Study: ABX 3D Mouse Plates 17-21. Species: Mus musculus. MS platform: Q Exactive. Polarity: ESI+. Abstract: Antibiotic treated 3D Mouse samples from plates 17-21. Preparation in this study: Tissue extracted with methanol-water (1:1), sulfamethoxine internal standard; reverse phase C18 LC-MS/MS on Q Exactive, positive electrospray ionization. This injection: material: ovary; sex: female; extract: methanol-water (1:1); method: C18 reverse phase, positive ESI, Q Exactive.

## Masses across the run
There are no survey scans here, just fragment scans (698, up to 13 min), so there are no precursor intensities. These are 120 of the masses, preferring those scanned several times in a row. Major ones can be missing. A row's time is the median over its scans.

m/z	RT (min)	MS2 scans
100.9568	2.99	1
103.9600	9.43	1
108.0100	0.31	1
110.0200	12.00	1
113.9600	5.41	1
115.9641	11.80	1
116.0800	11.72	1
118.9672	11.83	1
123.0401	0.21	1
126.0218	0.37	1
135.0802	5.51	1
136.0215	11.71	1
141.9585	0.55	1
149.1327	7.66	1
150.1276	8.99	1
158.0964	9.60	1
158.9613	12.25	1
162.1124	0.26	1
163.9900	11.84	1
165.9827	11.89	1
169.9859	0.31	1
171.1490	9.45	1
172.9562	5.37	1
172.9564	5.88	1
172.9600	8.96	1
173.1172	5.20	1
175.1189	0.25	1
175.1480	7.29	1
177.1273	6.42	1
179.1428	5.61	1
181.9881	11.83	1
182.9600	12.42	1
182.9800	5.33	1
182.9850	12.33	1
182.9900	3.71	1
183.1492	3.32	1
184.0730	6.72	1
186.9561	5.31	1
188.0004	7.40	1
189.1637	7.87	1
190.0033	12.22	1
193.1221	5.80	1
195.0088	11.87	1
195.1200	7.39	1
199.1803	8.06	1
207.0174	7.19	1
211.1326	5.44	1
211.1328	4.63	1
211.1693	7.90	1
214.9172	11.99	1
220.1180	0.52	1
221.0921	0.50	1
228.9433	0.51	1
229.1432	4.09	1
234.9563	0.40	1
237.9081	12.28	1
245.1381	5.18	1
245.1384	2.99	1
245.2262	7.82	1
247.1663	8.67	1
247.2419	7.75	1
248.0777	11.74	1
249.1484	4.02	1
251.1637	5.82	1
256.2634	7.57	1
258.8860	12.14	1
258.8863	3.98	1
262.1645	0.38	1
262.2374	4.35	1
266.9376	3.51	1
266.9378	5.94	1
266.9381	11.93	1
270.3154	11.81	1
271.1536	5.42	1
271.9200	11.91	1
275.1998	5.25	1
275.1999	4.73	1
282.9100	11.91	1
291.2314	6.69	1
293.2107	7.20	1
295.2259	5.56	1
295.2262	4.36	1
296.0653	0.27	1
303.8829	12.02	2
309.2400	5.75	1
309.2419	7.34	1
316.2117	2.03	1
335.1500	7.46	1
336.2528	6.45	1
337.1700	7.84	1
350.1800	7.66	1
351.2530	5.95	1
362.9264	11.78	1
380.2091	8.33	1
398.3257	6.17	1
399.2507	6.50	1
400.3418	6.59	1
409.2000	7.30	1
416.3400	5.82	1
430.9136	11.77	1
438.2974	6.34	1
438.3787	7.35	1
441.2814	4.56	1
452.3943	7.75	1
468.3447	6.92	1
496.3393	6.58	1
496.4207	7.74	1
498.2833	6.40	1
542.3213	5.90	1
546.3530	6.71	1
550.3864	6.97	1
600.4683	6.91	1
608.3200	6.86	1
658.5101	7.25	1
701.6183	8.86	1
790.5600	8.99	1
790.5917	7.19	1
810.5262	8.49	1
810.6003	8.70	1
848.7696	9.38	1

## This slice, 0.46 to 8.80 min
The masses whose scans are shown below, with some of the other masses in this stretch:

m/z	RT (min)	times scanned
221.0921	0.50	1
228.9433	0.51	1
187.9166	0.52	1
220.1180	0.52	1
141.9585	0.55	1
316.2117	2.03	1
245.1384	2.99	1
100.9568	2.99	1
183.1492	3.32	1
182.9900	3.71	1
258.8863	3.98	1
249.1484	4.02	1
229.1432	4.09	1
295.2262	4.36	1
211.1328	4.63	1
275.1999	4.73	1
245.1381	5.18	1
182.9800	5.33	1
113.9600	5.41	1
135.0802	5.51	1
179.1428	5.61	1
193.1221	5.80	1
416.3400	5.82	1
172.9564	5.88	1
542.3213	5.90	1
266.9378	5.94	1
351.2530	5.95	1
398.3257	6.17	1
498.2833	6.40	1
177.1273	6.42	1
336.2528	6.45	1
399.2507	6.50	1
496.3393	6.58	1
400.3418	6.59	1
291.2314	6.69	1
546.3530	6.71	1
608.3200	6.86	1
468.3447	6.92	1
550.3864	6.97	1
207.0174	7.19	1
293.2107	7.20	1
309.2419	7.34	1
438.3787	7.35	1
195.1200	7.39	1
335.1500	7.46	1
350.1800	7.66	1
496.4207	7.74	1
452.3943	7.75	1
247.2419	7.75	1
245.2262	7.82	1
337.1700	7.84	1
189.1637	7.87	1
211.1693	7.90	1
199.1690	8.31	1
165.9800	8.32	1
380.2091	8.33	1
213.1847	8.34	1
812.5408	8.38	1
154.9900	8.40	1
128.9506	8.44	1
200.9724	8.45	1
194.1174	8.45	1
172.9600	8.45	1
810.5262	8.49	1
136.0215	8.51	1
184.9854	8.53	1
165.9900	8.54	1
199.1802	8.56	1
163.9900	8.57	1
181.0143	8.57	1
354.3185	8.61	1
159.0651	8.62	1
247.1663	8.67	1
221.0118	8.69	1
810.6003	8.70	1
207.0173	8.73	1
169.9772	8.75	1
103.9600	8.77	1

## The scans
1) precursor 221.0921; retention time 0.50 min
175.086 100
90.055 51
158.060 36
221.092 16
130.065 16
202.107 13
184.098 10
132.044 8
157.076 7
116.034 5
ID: [M+H]+ of C11H12N2O3; best candidate, uncertain: Oxindolylalanine, NC(CC1C(=O)Nc2ccccc21)C(=O)O. (p = 0.56).
Fragment ions:
- m/z 90.055 C3H8NO2+
- m/z 116.034 C4H6NO3+
- m/z 130.065 C9H8N+ loss of C2H5NO3
- m/z 132.044 C8H6NO+ loss of C3H7NO2
- m/z 157.076 C10H9N2+ loss of CH2O2 + H2O
- m/z 158.060 C10H8NO+ loss of CH5NO2
- m/z 175.086 C10H11N2O+ loss of CH2O2
- m/z 221.092 precursor
Ranked candidates for C11H12N2O3 [M+H]+:
- Oxindolylalanine, NC(CC1C(=O)Nc2ccccc21)C(=O)O (0.56)
- 2-(3-amino-2-oxo-3,4-dihydro-1H-quinolin-4-yl)acetic acid, NC1C(=O)Nc2ccccc2C1CC(=O)O (0.04)
- 2-amino-3-(3-hydroxyindol-3-yl)propanoic acid, NC(CC1(O)C=Nc2ccccc21)C(=O)O (0.04)
- O=C(O)C1CC2(O)c3ccccc3NC2N1 (0.04)
- none of these (0.32)

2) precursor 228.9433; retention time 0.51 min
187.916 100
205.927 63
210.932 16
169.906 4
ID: Reads as inorganic or metal-containing ion. (p = 0.80)

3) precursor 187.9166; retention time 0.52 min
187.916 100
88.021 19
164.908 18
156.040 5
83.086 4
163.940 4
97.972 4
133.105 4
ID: Reads as inorganic or metal-containing ion. A better scan would help confirm this. (p = 0.78)

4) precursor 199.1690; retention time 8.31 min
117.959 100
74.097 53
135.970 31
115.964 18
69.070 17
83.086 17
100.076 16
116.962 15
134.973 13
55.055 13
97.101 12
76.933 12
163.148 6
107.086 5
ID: Ion C12H23O2+, likely [M+H]+ of C12H22O2; structure open. Much of the strong signal is not assigned to this ion.

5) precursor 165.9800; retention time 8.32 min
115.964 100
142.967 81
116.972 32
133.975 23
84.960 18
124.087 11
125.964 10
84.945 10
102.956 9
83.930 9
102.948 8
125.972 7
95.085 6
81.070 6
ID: Reads as inorganic or metal-containing ion. (p = 0.80)

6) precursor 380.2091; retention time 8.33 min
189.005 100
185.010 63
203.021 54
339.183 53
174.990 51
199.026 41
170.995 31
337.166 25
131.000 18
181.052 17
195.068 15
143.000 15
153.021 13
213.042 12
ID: Reads as metal adduct ion. (p = 0.87)

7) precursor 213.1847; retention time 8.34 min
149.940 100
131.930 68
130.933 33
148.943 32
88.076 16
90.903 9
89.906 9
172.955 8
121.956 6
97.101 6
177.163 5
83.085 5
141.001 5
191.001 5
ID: Tentative composition C13H25O2+. Much of the strong signal is not assigned to this ion.

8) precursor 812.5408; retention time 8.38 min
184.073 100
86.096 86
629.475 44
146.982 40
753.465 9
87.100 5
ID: Tentative composition C42H80NNaO10P+. (p = 0.57).
Fragment ions:
- m/z 86.096 C5H12N+
- m/z 146.982 C2H5NaO4P+
- m/z 753.465 C39H71NaO10P+ loss of C3H9N

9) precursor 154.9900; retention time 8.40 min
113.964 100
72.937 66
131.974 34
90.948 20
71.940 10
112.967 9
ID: Reads as inorganic or metal-containing ion. (p = 0.80)

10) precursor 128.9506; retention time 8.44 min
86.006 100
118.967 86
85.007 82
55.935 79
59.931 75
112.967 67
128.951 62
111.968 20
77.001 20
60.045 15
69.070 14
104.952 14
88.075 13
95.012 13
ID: Reads as inorganic or metal-containing ion. (p = 0.80)

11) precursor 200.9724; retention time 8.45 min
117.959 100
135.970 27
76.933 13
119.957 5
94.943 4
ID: Reads as inorganic or metal-containing ion. (p = 0.80)

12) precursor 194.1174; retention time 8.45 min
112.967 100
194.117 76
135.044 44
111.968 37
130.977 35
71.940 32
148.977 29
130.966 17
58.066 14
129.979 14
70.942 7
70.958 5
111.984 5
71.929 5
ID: Tentative composition C11H16NO2+. Much of the strong signal is not assigned to this ion.

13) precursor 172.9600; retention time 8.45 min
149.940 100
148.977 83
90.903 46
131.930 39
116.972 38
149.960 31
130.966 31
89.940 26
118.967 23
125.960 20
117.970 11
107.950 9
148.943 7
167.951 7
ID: Reads as inorganic or metal-containing ion. (p = 0.80)

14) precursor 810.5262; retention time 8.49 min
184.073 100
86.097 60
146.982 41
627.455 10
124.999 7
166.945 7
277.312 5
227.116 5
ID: Ion C44H77NO10P+, likely [M+H]+ of C44H76NO10P; structure open. (p = 0.89). Likely class: Glycerophospholipids.
Fragment ions:
- m/z 86.097 C5H12N+
- m/z 124.999 C2H6O4P+
- m/z 184.073 C5H15NO4P+
- m/z 627.455 C39H64O4P+
Ranked candidates:
- CCCCCCCCCCCCCCCC(=O)OCC(COP(=O)([O-])OCC[N+](C)(C)C)OC(=O)CCCC=CCC1C=CC(=O)C1=CC1OC1CCCCC as [M+H]+ (0.04)
- CCCCCC=CC=CC(=O)CCCCCCCC(=O)OC(COC(=O)CCCCCCCCc1oc(CCC)c(C)c1C)COP(=O)(O)OCC[N+](C)(C)C as [M+H]+ (0.03)
- CCC=CCC(O)C=CC=CCCCCCCCC(=O)OC(COC(=O)CCCCCCCCc1oc(CCC)c(C)c1C)COP(=O)(O)OCC[N+](C)(C)C as [M+H]+ (0.03)
- CCC=CCC(O)C=CC=CCCCCCCCC(=O)OCC(COP(=O)(O)OCC[N+](C)(C)C)OC(=O)CCCCCCCCc1oc(CCC)c(C)c1C as [M+H]+ (0.03)
- none of these (0.87)

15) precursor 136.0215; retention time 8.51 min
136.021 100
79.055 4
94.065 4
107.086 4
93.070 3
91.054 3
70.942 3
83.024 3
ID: Reads as inorganic or metal-containing ion. A better scan would help confirm this. (p = 0.78)

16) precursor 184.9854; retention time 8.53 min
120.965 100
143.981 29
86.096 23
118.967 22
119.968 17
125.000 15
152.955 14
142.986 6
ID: Reads as inorganic or metal-containing ion. (p = 0.80)

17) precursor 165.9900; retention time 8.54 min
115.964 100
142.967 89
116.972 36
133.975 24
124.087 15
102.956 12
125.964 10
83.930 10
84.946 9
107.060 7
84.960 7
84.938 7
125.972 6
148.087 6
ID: Reads as inorganic or metal-containing ion. (p = 0.80)

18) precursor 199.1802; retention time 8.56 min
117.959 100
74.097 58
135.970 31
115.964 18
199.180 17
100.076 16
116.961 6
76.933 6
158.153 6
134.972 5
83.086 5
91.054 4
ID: Ion C11H23N2O+, likely [M+H]+ of C11H22N2O; structure open. Much of the strong signal is not assigned to this ion.

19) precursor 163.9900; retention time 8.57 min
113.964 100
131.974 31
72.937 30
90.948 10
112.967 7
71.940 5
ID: Reads as inorganic or metal-containing ion. (p = 0.80)

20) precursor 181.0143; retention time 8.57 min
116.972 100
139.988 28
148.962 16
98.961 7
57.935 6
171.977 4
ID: Reads as inorganic or metal-containing ion. (p = 0.80)

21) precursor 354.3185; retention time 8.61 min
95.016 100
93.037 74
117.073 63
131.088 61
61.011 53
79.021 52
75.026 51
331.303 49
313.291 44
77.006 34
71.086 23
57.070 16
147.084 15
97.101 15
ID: By mass alone: 97.101 C7H13+, 71.086 C5H11+, 57.070 C4H9+. No confident formula. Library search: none.

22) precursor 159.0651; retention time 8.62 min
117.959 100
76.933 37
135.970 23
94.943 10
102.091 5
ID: Reads as inorganic or metal-containing ion. (p = 0.80)

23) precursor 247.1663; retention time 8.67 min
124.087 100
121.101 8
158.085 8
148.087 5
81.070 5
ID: Tentative composition C12H19N6+. (p = 0.52).
Fragment ions:
- m/z 81.070 C6H9+
- m/z 124.087 C6H10N3+
- m/z 148.087 C8H10N3+ loss of C4H9N3

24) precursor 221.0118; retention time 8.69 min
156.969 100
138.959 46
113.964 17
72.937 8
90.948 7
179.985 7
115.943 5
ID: Reads as inorganic or metal-containing ion. (p = 0.80)

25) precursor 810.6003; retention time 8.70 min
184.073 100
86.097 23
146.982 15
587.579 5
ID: Ion C46H85NO8P+, likely [M+H]+ of C46H84NO8P; structure open. (p = 0.83).
Fragment ions:
- m/z 86.097 C5H12N+
- m/z 184.073 C5H15NO4P+

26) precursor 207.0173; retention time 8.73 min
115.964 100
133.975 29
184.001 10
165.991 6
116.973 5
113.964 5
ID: Reads as inorganic or metal-containing ion. (p = 0.80)

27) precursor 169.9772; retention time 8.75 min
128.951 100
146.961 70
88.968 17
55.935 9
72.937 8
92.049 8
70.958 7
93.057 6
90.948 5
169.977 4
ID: Reads as inorganic or metal-containing ion. (p = 0.80)

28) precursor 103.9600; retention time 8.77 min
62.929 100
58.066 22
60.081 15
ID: Reads as inorganic or metal-containing ion. A better scan would help confirm this. (p = 0.78)

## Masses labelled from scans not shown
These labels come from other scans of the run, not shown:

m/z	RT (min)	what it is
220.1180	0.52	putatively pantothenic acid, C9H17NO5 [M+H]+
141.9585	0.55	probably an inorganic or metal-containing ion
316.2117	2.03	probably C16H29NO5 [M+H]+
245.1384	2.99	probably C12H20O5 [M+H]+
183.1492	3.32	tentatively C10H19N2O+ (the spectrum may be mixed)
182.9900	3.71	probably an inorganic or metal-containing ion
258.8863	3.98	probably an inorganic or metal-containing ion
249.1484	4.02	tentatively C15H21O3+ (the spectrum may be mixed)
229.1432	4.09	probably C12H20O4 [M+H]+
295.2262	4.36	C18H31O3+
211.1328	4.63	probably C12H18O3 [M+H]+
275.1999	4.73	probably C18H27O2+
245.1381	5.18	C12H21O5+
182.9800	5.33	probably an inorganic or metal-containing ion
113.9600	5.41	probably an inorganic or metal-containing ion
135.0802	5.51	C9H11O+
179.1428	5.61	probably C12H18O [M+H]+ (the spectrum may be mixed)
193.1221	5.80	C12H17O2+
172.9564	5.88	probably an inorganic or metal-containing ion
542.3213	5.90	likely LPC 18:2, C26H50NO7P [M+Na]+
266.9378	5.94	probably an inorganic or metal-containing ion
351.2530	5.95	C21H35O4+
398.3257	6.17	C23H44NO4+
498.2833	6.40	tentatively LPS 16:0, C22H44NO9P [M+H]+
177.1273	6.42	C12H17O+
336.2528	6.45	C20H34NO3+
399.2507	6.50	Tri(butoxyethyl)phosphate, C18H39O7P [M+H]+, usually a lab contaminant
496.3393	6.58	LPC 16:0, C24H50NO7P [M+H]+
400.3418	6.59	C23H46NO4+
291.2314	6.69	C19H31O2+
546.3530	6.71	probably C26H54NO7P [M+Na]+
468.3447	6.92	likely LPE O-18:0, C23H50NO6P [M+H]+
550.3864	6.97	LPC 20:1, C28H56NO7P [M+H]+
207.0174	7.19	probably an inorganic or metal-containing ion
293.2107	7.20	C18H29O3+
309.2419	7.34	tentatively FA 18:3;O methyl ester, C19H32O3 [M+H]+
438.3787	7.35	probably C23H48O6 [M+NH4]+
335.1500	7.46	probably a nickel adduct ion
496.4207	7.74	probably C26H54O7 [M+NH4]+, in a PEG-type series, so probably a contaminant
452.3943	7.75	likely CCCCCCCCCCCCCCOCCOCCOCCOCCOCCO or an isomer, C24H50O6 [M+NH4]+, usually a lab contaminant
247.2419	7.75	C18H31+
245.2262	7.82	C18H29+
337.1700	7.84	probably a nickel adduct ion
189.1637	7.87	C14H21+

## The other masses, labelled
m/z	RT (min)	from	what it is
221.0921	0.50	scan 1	tentatively Oxindolylalanine, C11H12N2O3 [M+H]+
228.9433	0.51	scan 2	probably an inorganic or metal-containing ion
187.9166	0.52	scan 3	probably an inorganic or metal-containing ion
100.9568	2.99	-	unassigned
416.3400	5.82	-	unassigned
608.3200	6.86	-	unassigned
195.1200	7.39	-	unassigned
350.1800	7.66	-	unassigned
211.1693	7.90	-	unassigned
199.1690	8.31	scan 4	probably C12H22O2 [M+H]+ (the spectrum may be mixed)
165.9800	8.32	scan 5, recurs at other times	probably an inorganic or metal-containing ion (perhaps background, or a peak's tail)
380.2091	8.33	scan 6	probably a metal adduct ion
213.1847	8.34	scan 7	tentatively C13H25O2+ (the spectrum may be mixed)
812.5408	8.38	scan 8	tentatively C42H80NNaO10P+
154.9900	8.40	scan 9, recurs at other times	probably an inorganic or metal-containing ion (perhaps background, or a peak's tail)
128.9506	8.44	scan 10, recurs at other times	probably an inorganic or metal-containing ion (perhaps background, or a peak's tail)
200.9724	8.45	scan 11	probably an inorganic or metal-containing ion
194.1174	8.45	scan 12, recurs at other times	tentatively C11H16NO2+ (the spectrum may be mixed) (perhaps background, or a peak's tail)
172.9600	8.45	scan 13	probably an inorganic or metal-containing ion
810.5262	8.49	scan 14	probably C44H76NO10P [M+H]+
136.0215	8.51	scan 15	probably an inorganic or metal-containing ion
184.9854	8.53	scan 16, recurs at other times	probably an inorganic or metal-containing ion (perhaps background, or a peak's tail)
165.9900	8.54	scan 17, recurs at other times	probably an inorganic or metal-containing ion (perhaps background, or a peak's tail)
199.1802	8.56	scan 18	probably C11H22N2O [M+H]+ (the spectrum may be mixed)
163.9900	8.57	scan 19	probably an inorganic or metal-containing ion
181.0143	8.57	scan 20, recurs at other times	probably an inorganic or metal-containing ion (perhaps background, or a peak's tail)
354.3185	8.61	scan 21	unassigned
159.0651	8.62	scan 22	probably an inorganic or metal-containing ion
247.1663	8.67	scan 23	tentatively C12H19N6+
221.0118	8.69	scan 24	probably an inorganic or metal-containing ion
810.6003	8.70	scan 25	probably C46H84NO8P [M+H]+
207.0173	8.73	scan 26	probably an inorganic or metal-containing ion
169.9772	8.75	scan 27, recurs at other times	probably an inorganic or metal-containing ion (perhaps background, or a peak's tail)
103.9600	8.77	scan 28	probably an inorganic or metal-containing ion